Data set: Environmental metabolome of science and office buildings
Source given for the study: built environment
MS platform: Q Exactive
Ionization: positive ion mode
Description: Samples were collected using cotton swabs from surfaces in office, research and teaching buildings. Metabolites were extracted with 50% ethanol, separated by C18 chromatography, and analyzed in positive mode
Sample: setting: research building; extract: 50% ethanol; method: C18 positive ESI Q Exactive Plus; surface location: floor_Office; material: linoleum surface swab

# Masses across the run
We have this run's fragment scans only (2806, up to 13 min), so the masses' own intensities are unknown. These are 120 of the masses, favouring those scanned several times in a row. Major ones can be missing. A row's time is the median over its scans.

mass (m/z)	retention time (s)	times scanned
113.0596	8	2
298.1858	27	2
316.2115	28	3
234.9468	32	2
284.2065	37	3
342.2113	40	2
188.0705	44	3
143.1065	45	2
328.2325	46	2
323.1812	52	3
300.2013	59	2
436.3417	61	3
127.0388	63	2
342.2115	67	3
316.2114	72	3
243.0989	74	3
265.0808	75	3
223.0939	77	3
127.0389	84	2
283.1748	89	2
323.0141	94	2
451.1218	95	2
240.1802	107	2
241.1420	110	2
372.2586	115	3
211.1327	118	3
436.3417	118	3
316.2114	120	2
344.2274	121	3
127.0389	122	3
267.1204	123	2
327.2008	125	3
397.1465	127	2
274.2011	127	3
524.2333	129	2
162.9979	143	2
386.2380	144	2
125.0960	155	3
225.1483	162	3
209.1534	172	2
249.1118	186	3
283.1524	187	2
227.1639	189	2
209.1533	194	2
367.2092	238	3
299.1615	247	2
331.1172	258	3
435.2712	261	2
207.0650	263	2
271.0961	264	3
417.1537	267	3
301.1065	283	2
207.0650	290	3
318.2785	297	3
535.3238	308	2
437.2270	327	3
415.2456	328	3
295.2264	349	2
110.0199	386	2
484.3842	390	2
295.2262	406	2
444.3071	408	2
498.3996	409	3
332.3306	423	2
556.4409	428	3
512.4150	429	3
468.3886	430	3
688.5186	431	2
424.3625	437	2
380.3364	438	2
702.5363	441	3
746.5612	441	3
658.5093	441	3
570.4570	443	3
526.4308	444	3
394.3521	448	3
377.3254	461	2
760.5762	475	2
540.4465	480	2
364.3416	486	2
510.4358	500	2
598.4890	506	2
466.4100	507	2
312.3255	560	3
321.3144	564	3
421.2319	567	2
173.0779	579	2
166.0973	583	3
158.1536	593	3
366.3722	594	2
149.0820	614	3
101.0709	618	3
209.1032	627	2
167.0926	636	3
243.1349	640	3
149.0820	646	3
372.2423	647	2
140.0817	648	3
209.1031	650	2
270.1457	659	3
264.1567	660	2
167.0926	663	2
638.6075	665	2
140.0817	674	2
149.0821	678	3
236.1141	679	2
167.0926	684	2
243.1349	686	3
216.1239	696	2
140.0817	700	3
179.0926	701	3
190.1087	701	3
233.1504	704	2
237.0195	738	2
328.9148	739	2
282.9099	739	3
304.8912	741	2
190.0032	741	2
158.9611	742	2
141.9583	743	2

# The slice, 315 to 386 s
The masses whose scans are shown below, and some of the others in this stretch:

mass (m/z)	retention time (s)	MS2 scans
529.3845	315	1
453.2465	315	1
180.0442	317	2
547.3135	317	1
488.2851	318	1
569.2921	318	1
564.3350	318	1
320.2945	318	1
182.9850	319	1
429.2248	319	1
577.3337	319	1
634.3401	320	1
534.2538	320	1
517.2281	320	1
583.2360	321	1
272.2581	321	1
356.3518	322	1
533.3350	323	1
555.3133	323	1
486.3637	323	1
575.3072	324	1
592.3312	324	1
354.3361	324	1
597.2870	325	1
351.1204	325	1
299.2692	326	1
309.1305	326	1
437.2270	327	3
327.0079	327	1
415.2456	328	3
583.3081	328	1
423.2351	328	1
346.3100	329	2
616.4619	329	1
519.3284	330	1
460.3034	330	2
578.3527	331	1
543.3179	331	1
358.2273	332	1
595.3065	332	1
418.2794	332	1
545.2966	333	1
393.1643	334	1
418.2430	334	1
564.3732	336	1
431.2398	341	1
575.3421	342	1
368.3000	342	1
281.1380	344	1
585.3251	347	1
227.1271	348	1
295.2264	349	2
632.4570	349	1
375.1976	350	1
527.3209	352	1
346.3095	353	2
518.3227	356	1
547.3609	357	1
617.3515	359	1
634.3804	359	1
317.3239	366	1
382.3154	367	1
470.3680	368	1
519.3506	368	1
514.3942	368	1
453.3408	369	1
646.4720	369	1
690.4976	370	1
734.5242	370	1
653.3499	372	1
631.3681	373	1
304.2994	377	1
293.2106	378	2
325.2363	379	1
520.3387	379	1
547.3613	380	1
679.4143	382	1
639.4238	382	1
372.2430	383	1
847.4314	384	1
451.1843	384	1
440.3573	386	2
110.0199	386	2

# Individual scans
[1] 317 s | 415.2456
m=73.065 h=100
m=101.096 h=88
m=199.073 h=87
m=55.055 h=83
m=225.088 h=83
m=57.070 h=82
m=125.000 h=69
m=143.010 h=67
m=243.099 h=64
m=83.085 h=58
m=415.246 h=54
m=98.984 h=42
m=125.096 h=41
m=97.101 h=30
C18H40O8P+; most likely C18H39O8P as [M+H]+. No structure assigned. Confidence 0.93.
Possible structures for C18H39O8P [M+H]+ (probability): bis(2-butoxyethyl) 2-(3-hydroxybutoxy)ethyl phosphate, CCCCOCCOP(=O)(OCCOCCCC)OCCOCCC(C)O 24%; bis(2-butoxyethyl) 2-(4-hydroxybutoxy)ethyl phosphate, CCCCOCCOP(=O)(OCCOCCCC)OCCOCCCCO 3%; bis(2-butoxyethyl) 2-(2-hydroxybutoxy)ethyl phosphate, CCCCOCCOP(=O)(OCCOCCCC)OCCOCC(O)CC (in silico) 3%; none of these 70%
Peak assignments: m/z 55.055 C4H7+; m/z 57.070 C4H9+; m/z 73.065 C4H9O+; m/z 83.085 C6H11+; m/z 97.101 C7H13+; m/z 98.984 H4O4P+; m/z 101.096 C6H13O+; m/z 125.000 C2H6O4P+; m/z 125.096 C8H13O+; m/z 143.010 C2H8O5P+; m/z 199.073 C6H16O5P+; m/z 225.088 C8H18O5P+; m/z 243.099 C8H20O6P+; m/z 415.246 precursor

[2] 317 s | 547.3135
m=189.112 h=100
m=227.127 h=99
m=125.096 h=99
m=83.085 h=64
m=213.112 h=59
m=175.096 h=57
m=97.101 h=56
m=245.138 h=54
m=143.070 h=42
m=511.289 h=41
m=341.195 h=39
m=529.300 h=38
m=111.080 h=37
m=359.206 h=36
Tentative composition C27H47O11+.
Peak assignments: m/z 83.085 C6H11+; m/z 97.101 C7H13+; m/z 111.080 C7H11O+; m/z 125.096 C8H13O+; m/z 143.070 C7H11O3+; m/z 175.096 C8H15O4+; m/z 189.112 C9H17O4+; m/z 213.112 C11H17O4+; m/z 227.127 C12H19O4+; m/z 245.138 C12H21O5+; m/z 341.195 C18H29O6+; m/z 359.206 C18H31O7+; m/z 511.289 C27H43O9+; m/z 529.300 C27H45O10+

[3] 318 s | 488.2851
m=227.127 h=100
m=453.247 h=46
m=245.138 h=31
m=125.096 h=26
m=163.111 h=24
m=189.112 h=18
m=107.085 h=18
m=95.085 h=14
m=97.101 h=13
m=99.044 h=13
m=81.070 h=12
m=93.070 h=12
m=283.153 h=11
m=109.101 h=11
C24H42NO9+; most likely C24H38O9 as [M+NH4]+. No structure assigned. Another ion of the same compound would help confirm this. Confidence 0.72.
Peak assignments: m/z 81.070 C6H9+; m/z 93.070 C7H9+; m/z 95.085 C7H11+; m/z 97.101 C7H13+; m/z 99.044 C5H7O2+; m/z 107.085 C8H11+; m/z 109.101 C8H13+; m/z 125.096 C8H13O+; m/z 163.111 C11H15O+; m/z 189.112 C9H17O4+; m/z 227.127 C12H19O4+; m/z 245.138 C12H21O5+; m/z 283.153 C15H23O5+; m/z 453.247 C24H37O8+

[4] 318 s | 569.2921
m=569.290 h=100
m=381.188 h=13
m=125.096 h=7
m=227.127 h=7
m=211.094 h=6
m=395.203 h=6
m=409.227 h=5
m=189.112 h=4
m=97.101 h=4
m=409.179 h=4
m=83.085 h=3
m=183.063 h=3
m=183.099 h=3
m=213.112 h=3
Tentative composition C27H46NaO11+. Confidence 0.64.
Peak assignments: m/z 83.085 C6H11+; m/z 97.101 C7H13+; m/z 125.096 C8H13O+; m/z 183.063 C7H12NaO4+; m/z 183.099 C8H16NaO3+; m/z 189.112 C9H17O4+; m/z 211.094 C9H16NaO4+; m/z 213.112 C11H17O4+; m/z 227.127 C12H19O4+; m/z 381.188 C18H30NaO7+; m/z 395.203 C19H32NaO7+; m/z 569.290 precursor

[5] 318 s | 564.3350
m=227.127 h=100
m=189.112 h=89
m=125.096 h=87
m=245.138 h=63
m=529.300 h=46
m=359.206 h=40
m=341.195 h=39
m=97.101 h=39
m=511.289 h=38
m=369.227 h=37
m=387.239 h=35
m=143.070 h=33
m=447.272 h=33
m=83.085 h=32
Tentative composition C27H50NO11+.
Peak assignments: m/z 83.085 C6H11+; m/z 97.101 C7H13+; m/z 125.096 C8H13O+; m/z 143.070 C7H11O3+; m/z 189.112 C9H17O4+; m/z 227.127 C12H19O4+; m/z 245.138 C12H21O5+; m/z 341.195 C18H29O6+; m/z 359.206 C18H31O7+; m/z 369.227 C20H33O6+; m/z 447.272 C26H39O6+; m/z 511.289 C27H43O9+; m/z 529.300 C27H45O10+

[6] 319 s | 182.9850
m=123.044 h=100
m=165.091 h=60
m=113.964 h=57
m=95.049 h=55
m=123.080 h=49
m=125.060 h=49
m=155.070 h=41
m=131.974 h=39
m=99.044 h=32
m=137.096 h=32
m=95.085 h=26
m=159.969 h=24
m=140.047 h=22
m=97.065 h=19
Probably not a sample metabolite as such: iron adduct ion, FeC5H7N2O2+. This scan alone may not settle the call. Confidence 0.92.

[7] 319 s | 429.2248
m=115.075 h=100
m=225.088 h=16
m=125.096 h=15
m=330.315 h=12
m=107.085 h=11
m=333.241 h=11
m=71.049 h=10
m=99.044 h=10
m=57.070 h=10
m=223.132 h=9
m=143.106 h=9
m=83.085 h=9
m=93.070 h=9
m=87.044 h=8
[M+H]+ of C18H37O9P; a weak lead is 4-[2-[bis(2-butoxyethoxy)phosphoryloxy]ethoxy]butanoic acid, CCCCOCCOP(=O)(OCCOCCCC)OCCOCCCC(=O)O or something close to it. Confidence 0.50.
Possible structures for C18H37O9P [M+H]+ (probability): 4-[2-[bis(2-butoxyethoxy)phosphoryloxy]ethoxy]butanoic acid, CCCCOCCOP(=O)(OCCOCCCC)OCCOCCCC(=O)O 40%; none of these 60%
Peak assignments: m/z 57.070 C4H9+; m/z 71.049 C4H7O+; m/z 83.085 C6H11+; m/z 87.044 C4H7O2+; m/z 93.070 C7H9+; m/z 99.044 C5H7O2+; m/z 107.085 C8H11+; m/z 115.075 C6H11O2+; m/z 125.096 C8H13O+; m/z 143.106 C8H15O2+; m/z 223.132 C13H19O3+; m/z 225.088 C8H18O5P+

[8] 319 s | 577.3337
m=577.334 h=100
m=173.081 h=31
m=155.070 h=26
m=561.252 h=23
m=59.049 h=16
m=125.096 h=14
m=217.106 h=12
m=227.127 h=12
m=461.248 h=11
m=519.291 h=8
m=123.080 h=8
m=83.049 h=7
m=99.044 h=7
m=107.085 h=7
C30H50NaO9+; most likely C30H50O9 as [M+Na]+. No structure assigned. This scan alone may not settle the call. Confidence 0.75.
Peak assignments: m/z 59.049 C3H7O+; m/z 83.049 C5H7O+; m/z 99.044 C5H7O2+; m/z 107.085 C8H11+; m/z 123.080 C8H11O+; m/z 125.096 C8H13O+; m/z 155.070 C8H11O3+; m/z 173.081 C8H13O4+; m/z 217.106 C10H17O5+; m/z 227.127 C12H19O4+; m/z 519.291 C27H44NaO8+; m/z 577.334 precursor

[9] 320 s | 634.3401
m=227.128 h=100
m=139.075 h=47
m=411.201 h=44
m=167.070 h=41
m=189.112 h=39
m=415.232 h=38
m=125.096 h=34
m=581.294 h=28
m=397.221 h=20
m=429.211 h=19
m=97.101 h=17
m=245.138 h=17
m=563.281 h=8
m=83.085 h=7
Tentative composition C30H52NO13+. Confidence 0.69.
Peak assignments: m/z 83.085 C6H11+; m/z 97.101 C7H13+; m/z 125.096 C8H13O+; m/z 139.075 C8H11O2+; m/z 167.070 C9H11O3+; m/z 189.112 C9H17O4+; m/z 227.128 C12H19O4+; m/z 245.138 C12H21O5+; m/z 397.221 C21H33O7+; m/z 411.201 C21H31O8+; m/z 415.232 C21H35O8+; m/z 429.211 C21H33O9+; m/z 581.294 C30H45O11+

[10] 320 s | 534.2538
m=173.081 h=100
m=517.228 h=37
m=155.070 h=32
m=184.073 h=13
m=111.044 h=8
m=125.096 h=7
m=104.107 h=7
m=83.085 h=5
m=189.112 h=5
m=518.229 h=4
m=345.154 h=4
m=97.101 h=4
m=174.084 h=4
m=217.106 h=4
Composition C24H40NO12+; not identified further. Confidence 0.93.
Peak assignments: m/z 83.085 C6H11+; m/z 111.044 C6H7O2+; m/z 125.096 C8H13O+; m/z 155.070 C8H11O3+; m/z 173.081 C8H13O4+; m/z 189.112 C9H17O4+; m/z 345.154 C16H25O8+; m/z 517.228 C24H37O12+

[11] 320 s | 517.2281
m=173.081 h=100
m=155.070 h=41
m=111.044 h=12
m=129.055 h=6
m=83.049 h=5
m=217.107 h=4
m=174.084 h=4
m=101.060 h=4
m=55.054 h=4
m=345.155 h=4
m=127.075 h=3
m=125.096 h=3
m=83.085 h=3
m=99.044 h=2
C24H37O12+; most likely C24H36O12 as [M+H]+. No structure assigned. Confidence 0.79.
Possible structures for C24H36O12 [M+H]+ (probability): O=C1CCCCC(=O)OCCOC(=O)CCCCC(=O)OCCOC(=O)CCCCC(=O)OCCO1 (in silico) 20%; none of these 80%
Peak assignments: m/z 83.049 C5H7O+; m/z 111.044 C6H7O2+; m/z 129.055 C6H9O3+; m/z 155.070 C8H11O3+; m/z 173.081 C8H13O4+; m/z 217.107 C10H17O5+

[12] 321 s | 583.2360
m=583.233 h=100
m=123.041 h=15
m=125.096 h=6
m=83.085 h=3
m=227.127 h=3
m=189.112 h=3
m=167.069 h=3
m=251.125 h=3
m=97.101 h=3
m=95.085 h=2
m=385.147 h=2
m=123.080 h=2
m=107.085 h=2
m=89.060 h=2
C26H40NaO13+; most likely C26H40O13 as [M+Na]+. No structure assigned. Another ion of the same compound would help confirm this. Confidence 0.75.
Peak assignments: m/z 83.085 C6H11+; m/z 89.060 C4H9O2+; m/z 95.085 C7H11+; m/z 97.101 C7H13+; m/z 107.085 C8H11+; m/z 123.041 C5H8NaO2+; m/z 123.080 C8H11O+; m/z 125.096 C8H13O+; m/z 189.112 C9H17O4+; m/z 227.127 C12H19O4+; m/z 251.125 C12H20NaO4+; m/z 385.147 C16H26NaO9+; m/z 583.233 precursor

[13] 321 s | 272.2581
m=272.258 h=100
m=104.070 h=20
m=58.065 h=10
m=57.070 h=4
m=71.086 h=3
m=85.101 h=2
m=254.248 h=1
[M+H]+ of C16H33NO2; probably 2-(Dodecyldimethylammonio)acetate, CCCCCCCCCCCC[N+](C)(C)CC(=O)[O-] or a near isomer. Confidence 0.82.
Peak assignments: m/z 57.070 C4H9+; m/z 58.065 C3H8N+; m/z 71.086 C5H11+; m/z 85.101 C6H13+; m/z 104.070 C4H10NO2+; m/z 254.248 C16H32NO+; m/z 272.258 precursor

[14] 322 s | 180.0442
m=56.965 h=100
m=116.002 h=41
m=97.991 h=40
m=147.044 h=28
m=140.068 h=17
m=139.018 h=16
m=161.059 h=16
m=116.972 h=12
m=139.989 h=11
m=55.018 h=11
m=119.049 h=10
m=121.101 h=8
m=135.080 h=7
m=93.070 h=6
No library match. Formula: undetermined. Fragments with one fitting formula: 55.018 C3H3O+.

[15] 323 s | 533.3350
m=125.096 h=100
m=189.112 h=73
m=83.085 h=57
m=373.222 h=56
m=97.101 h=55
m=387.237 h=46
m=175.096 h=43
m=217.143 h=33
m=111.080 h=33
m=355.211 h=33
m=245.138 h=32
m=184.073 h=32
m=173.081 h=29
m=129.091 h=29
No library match. Ranked ion formulas (unconfirmed): C26H50N2O7P+ 0.42. Fragments with one fitting formula: 173.081 C8H13O4+, 129.091 C7H13O2+, 125.096 C8H13O+, 111.080 C7H11O+, 97.101 C7H13+, 83.085 C6H11+.

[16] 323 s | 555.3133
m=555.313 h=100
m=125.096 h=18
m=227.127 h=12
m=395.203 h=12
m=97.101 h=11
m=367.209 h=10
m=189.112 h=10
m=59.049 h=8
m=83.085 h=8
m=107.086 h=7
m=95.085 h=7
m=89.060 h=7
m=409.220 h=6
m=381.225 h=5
Tentative composition C27H48NaO10+.
Peak assignments: m/z 59.049 C3H7O+; m/z 83.085 C6H11+; m/z 89.060 C4H9O2+; m/z 95.085 C7H11+; m/z 97.101 C7H13+; m/z 107.086 C8H11+; m/z 125.096 C8H13O+; m/z 189.112 C9H17O4+; m/z 227.127 C12H19O4+; m/z 367.209 C18H32NaO6+; m/z 381.225 C19H34NaO6+; m/z 395.203 C19H32NaO7+; m/z 409.220 C20H34NaO7+; m/z 555.313 precursor

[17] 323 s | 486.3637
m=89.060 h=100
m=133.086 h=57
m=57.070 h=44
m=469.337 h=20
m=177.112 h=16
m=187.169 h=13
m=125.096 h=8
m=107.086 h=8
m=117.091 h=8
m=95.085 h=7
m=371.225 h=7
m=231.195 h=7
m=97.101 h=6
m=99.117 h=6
C23H52NO9+; most likely C23H48O9 as [M+NH4]+. No structure assigned. This scan alone may not settle the call. Confidence 0.78.
Possible structures for C23H48O9 [M+NH4]+ (probability): CCCCCCCOCCOCCOCCOCCOCCOCCOCCOCCO 38%; none of these 62%
Peak assignments: m/z 57.070 C4H9+; m/z 89.060 C4H9O2+; m/z 95.085 C7H11+; m/z 97.101 C7H13+; m/z 99.117 C7H15+; m/z 107.086 C8H11+; m/z 117.091 C6H13O2+; m/z 125.096 C8H13O+; m/z 133.086 C6H13O3+; m/z 177.112 C8H17O4+; m/z 187.169 C11H23O2+; m/z 231.195 C13H27O3+; m/z 469.337 C23H49O9+

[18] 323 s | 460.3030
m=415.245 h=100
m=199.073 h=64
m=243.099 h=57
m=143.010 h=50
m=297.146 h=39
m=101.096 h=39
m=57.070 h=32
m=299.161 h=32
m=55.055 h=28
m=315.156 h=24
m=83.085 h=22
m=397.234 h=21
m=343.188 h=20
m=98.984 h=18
C20H47NO8P+; most likely C20H43O8P as [M+NH4]+. No structure assigned. Confidence 0.78.
Peak assignments: m/z 55.055 C4H7+; m/z 57.070 C4H9+; m/z 83.085 C6H11+; m/z 98.984 H4O4P+; m/z 101.096 C6H13O+; m/z 143.010 C2H8O5P+; m/z 199.073 C6H16O5P+; m/z 243.099 C8H20O6P+; m/z 299.161 C12H28O6P+; m/z 315.156 C12H28O7P+; m/z 343.188 C14H32O7P+; m/z 397.234 C18H38O7P+; m/z 415.245 C18H40O8P+

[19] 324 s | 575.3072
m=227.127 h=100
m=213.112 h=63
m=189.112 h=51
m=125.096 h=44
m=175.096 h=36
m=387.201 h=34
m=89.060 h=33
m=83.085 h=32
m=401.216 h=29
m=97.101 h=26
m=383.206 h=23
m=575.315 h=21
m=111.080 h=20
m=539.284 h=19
Tentative composition C28H47O12+.
Peak assignments: m/z 83.085 C6H11+; m/z 89.060 C4H9O2+; m/z 97.101 C7H13+; m/z 111.080 C7H11O+; m/z 125.096 C8H13O+; m/z 175.096 C8H15O4+; m/z 189.112 C9H17O4+; m/z 213.112 C11H17O4+; m/z 227.127 C12H19O4+; m/z 383.206 C20H31O7+; m/z 387.201 C19H31O8+; m/z 401.216 C20H33O8+; m/z 539.284 C28H43O10+

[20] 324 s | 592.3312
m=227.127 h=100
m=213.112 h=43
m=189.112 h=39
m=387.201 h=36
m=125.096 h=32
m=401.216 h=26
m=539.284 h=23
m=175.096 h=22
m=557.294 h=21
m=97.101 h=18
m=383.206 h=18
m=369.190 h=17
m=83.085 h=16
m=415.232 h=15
Tentative composition C28H50NO12+.
Peak assignments: m/z 83.085 C6H11+; m/z 97.101 C7H13+; m/z 125.096 C8H13O+; m/z 175.096 C8H15O4+; m/z 189.112 C9H17O4+; m/z 213.112 C11H17O4+; m/z 227.127 C12H19O4+; m/z 369.190 C19H29O7+; m/z 383.206 C20H31O7+; m/z 387.201 C19H31O8+; m/z 401.216 C20H33O8+; m/z 415.232 C21H35O8+; m/z 539.284 C28H43O10+; m/z 557.294 C28H45O11+

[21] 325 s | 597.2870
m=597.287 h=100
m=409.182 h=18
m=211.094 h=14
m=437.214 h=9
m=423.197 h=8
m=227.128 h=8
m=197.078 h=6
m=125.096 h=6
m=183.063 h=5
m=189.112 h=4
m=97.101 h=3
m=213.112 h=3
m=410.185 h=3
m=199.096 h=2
Tentative composition C28H46NaO12+.
Peak assignments: m/z 97.101 C7H13+; m/z 125.096 C8H13O+; m/z 183.063 C7H12NaO4+; m/z 189.112 C9H17O4+; m/z 197.078 C8H14NaO4+; m/z 199.096 C10H15O4+; m/z 211.094 C9H16NaO4+; m/z 213.112 C11H17O4+; m/z 227.128 C12H19O4+; m/z 409.182 C19H30NaO8+; m/z 423.197 C20H32NaO8+; m/z 437.214 C21H34NaO8+; m/z 597.287 precursor

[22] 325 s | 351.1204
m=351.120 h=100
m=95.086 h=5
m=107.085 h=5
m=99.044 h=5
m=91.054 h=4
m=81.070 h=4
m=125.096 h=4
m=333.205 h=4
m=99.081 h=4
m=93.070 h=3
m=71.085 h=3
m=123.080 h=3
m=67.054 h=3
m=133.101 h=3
Tentative composition C19H20NaO5+. Confidence 0.65.
Peak assignments: m/z 67.054 C5H7+; m/z 71.085 C5H11+; m/z 81.070 C6H9+; m/z 91.054 C7H7+; m/z 93.070 C7H9+; m/z 95.086 C7H11+; m/z 99.044 C5H7O2+; m/z 99.081 C6H11O+; m/z 107.085 C8H11+; m/z 123.080 C8H11O+; m/z 125.096 C8H13O+; m/z 133.101 C10H13+; m/z 351.120 precursor

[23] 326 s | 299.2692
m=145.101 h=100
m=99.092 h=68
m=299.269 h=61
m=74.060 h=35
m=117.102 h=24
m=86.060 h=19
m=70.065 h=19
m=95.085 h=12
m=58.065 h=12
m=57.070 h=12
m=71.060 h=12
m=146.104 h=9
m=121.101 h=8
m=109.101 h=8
Tentative composition C17H35N2O2+. Confidence 0.63.
Peak assignments: m/z 57.070 C4H9+; m/z 58.065 C3H8N+; m/z 70.065 C4H8N+; m/z 71.060 C3H7N2+; m/z 74.060 C3H8NO+; m/z 86.060 C4H8NO+; m/z 95.085 C7H11+; m/z 99.092 C5H11N2+; m/z 109.101 C8H13+; m/z 117.102 C5H13N2O+; m/z 121.101 C9H13+; m/z 145.101 C11H13+; m/z 299.269 precursor

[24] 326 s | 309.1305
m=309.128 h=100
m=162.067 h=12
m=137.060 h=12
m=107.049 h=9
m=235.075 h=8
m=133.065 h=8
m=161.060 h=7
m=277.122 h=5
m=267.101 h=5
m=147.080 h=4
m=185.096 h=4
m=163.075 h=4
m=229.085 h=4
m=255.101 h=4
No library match. Formula: undetermined. Fragments with one fitting formula: 107.049 C7H7O+.

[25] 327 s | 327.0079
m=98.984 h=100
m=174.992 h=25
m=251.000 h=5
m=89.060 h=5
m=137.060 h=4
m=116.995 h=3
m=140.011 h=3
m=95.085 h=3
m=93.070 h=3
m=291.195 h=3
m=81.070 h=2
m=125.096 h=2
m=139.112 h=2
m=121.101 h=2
Tentative composition C9H19Cl3O4P+. Confidence 0.82. Class: Organic phosphoric acids and derivatives.

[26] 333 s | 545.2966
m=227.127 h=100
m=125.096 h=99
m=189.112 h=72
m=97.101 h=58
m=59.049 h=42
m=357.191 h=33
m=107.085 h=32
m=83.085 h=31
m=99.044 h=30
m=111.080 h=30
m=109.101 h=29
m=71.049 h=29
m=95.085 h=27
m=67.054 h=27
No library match. Ranked ion formulas (unconfirmed): C27H45O11+ 0.50; C28H41N4O7+ 0.26. Fragments with one fitting formula: 125.096 C8H13O+, 111.080 C7H11O+, 109.101 C8H13+, 107.085 C8H11+, 99.044 C5H7O2+, 97.101 C7H13+, 95.085 C7H11+, 83.085 C6H11+, 71.049 C4H7O+, 67.054 C5H7+, 59.049 C3H7O+.

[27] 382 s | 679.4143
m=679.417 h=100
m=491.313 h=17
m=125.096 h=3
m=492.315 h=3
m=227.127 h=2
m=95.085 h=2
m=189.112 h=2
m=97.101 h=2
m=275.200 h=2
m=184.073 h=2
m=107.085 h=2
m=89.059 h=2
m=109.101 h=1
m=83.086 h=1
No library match. Ranked ion formulas (unconfirmed): C36H59N2O10+ 0.09. Fragments with one fitting formula: 125.096 C8H13O+, 109.101 C8H13+, 107.085 C8H11+, 97.101 C7H13+, 95.085 C7H11+, 89.059 C4H9O2+, 83.086 C6H11+.

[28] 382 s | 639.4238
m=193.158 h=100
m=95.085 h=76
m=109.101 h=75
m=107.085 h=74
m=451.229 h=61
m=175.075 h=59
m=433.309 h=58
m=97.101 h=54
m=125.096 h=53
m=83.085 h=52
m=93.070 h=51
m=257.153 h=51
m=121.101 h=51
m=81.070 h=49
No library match. Formula: undetermined. Fragments with one fitting formula: 125.096 C8H13O+, 121.101 C9H13+, 109.101 C8H13+, 107.085 C8H11+, 97.101 C7H13+, 95.085 C7H11+, 93.070 C7H9+, 83.085 C6H11+, 81.070 C6H9+.

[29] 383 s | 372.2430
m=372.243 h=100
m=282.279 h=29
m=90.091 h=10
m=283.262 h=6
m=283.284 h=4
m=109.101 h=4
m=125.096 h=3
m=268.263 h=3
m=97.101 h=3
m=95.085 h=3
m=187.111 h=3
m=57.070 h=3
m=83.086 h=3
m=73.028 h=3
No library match. Formula: undetermined. Fragments with one fitting formula: 125.096 C8H13O+, 109.101 C8H13+, 97.101 C7H13+, 95.085 C7H11+, 90.091 C4H12NO+, 83.086 C6H11+, 73.028 C3H5O2+, 57.070 C4H9+.

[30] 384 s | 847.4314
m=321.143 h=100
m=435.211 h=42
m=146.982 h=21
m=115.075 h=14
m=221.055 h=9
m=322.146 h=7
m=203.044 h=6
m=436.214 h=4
Tentative composition C36H74NaO16P2+. Confidence 0.80.
Possible structures for C18H37O8P [2M+Na]+ (probability): CCCCOCCOP(=O)(OCCOCCCC)OCCOC(=O)CCC (in silico) 14%; CCCCOCCOP(=O)(OCCOCCCC)OCCOC(=O)C(C)C (in silico) 4%; bis(2-butoxyethyl) 2-(4-oxobutoxy)ethyl phosphate, CCCCOCCOP(=O)(OCCOCCCC)OCCOCCCC=O 4%; none of these 78%
Peak assignments: m/z 115.075 C6H11O2+; m/z 146.982 C2H5NaO4P+; m/z 203.044 C6H13NaO4P+; m/z 221.055 C6H15NaO5P+; m/z 321.143 C12H27NaO6P+

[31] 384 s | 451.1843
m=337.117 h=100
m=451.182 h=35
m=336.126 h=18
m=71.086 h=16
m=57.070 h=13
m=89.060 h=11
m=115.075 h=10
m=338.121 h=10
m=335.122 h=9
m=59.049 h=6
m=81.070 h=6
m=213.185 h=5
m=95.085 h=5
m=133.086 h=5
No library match. Ranked ion formulas (unconfirmed): C21H33NaO7P+ 0.41. Fragments with one fitting formula: 133.086 C6H13O3+, 115.075 C6H11O2+, 95.085 C7H11+, 89.060 C4H9O2+, 81.070 C6H9+, 71.086 C5H11+, 59.049 C3H7O+, 57.070 C4H9+.

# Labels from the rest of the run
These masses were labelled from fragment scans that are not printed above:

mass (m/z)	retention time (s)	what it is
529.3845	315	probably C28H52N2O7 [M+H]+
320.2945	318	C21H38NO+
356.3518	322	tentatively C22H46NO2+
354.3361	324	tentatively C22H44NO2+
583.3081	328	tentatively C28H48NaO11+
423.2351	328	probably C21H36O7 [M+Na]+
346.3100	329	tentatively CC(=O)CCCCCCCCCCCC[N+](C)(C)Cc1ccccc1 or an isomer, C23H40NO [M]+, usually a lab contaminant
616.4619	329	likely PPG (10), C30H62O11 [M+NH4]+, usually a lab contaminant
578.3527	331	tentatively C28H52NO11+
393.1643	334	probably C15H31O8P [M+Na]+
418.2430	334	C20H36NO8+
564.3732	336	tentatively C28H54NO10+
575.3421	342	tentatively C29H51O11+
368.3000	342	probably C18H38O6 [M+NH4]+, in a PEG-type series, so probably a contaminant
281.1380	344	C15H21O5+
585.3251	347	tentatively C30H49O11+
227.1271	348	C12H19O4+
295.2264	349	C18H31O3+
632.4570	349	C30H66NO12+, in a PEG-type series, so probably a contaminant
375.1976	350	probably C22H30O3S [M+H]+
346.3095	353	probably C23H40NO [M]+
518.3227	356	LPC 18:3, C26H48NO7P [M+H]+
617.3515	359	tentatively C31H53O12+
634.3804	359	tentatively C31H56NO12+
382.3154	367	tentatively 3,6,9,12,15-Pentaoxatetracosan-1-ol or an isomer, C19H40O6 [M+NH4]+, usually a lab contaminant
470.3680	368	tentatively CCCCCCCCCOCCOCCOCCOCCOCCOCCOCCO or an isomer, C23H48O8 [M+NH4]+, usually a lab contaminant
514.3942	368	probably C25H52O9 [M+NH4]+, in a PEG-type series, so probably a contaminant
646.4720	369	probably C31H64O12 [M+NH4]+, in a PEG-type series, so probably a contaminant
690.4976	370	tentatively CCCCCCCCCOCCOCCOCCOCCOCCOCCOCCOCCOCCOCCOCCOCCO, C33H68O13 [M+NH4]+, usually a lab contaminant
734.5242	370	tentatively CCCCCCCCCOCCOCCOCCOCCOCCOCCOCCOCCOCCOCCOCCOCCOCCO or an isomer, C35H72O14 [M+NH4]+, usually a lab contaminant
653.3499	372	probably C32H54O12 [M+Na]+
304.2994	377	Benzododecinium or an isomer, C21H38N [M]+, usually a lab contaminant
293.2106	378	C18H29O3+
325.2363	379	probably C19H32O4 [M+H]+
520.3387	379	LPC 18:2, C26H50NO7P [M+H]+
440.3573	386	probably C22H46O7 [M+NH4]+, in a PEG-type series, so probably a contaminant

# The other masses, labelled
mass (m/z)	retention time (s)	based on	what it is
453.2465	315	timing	probably [M+H-H2O]+ of the molecule that gives 488.2851 (C24H38O9)
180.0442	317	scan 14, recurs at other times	not assigned (perhaps background, or a peak's tail)
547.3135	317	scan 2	tentatively C27H47O11+
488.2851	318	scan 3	probably C24H38O9 [M+NH4]+
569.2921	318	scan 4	tentatively C27H46NaO11+
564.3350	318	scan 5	tentatively C27H50NO11+
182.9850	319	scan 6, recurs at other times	probably an iron adduct ion (perhaps background, or a peak's tail)
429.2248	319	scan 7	tentatively 4-[2-[bis(2-butoxyethoxy)phosphoryloxy]ethoxy]butanoic acid or an isomer, C18H37O9P [M+H]+, usually a lab contaminant
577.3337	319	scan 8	probably C30H50O9 [M+Na]+
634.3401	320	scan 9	tentatively C30H52NO13+
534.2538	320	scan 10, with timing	probably [M+NH4]+ of the molecule that gives 517.2281 (C24H36O12)
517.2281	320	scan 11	probably C24H36O12 [M+H]+
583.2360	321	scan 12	probably C26H40O13 [M+Na]+
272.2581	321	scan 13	likely 2-(Dodecyldimethylammonio)acetate or an isomer, C16H33NO2 [M+H]+, usually a lab contaminant
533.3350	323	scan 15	not assigned
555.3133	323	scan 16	tentatively C27H48NaO10+
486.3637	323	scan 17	probably C23H48O9 [M+NH4]+
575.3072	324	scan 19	tentatively C28H47O12+
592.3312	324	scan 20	tentatively C28H50NO12+
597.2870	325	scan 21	tentatively C28H46NaO12+
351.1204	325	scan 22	tentatively C19H20NaO5+
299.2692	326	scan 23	tentatively C17H35N2O2+
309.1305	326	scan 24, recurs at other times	not assigned (perhaps background, or a peak's tail)
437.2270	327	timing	probably [M+Na]+ of the molecule that gives 415.2456 (C18H39O8P)
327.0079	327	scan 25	tentatively C9H19Cl3O4P+
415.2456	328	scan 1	probably C18H39O8P [M+H]+
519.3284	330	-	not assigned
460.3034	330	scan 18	probably C20H43O8P [M+NH4]+
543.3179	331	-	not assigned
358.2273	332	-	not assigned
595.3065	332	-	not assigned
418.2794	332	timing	probably [M+NH4]+ of the molecule that gives 423.2351 (C21H36O7)
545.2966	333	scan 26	not assigned
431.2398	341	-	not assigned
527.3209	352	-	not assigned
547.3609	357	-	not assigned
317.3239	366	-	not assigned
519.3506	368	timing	probably [M+Na]+ of the molecule that gives 514.3942 (C25H52O9), in a PEG-type series, so probably a contaminant
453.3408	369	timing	probably [M+H]+ of the molecule that gives 470.3680 (tentatively CCCCCCCCCOCCOCCOCCOCCOCCOCCOCCO or an isomer), usually a lab contaminant
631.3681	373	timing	probably [M+H]+ of the molecule that gives 653.3499 (C32H54O12)
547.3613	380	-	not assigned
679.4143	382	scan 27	not assigned
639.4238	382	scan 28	not assigned
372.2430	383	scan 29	not assigned
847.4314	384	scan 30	tentatively C36H74NaO16P2+
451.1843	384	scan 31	not assigned
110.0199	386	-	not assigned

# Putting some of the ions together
- At 318 s, 2 masses probably come from one molecule, C24H38O9: 488.2851 [M+NH4]+ and 453.2465 [M+H-H2O]+.
- At 320 s, 2 masses probably come from one molecule, C24H36O12: 517.2281 [M+H]+ and 534.2538 [M+NH4]+.
- At 328 s, 2 masses probably come from one molecule, C18H39O8P: 415.2456 [M+H]+ and 437.2270 [M+Na]+.
- At 328 s, 2 masses probably come from one molecule, C21H36O7: 423.2351 [M+Na]+ and 418.2794 [M+NH4]+.
- At 368 s, 2 masses probably come from one molecule, tentatively CCCCCCCCCOCCOCCOCCOCCOCCOCCOCCO or an isomer (C23H48O8), usually a lab contaminant: 470.3680 [M+NH4]+ and 453.3408 [M+H]+.
- At 368 s, 2 masses probably come from one molecule, C25H52O9, in a PEG-type series, so probably a contaminant: 514.3942 [M+NH4]+ and 519.3506 [M+Na]+.
- At 372 s, 2 masses probably come from one molecule, C32H54O12: 653.3499 [M+Na]+ and 631.3681 [M+H]+.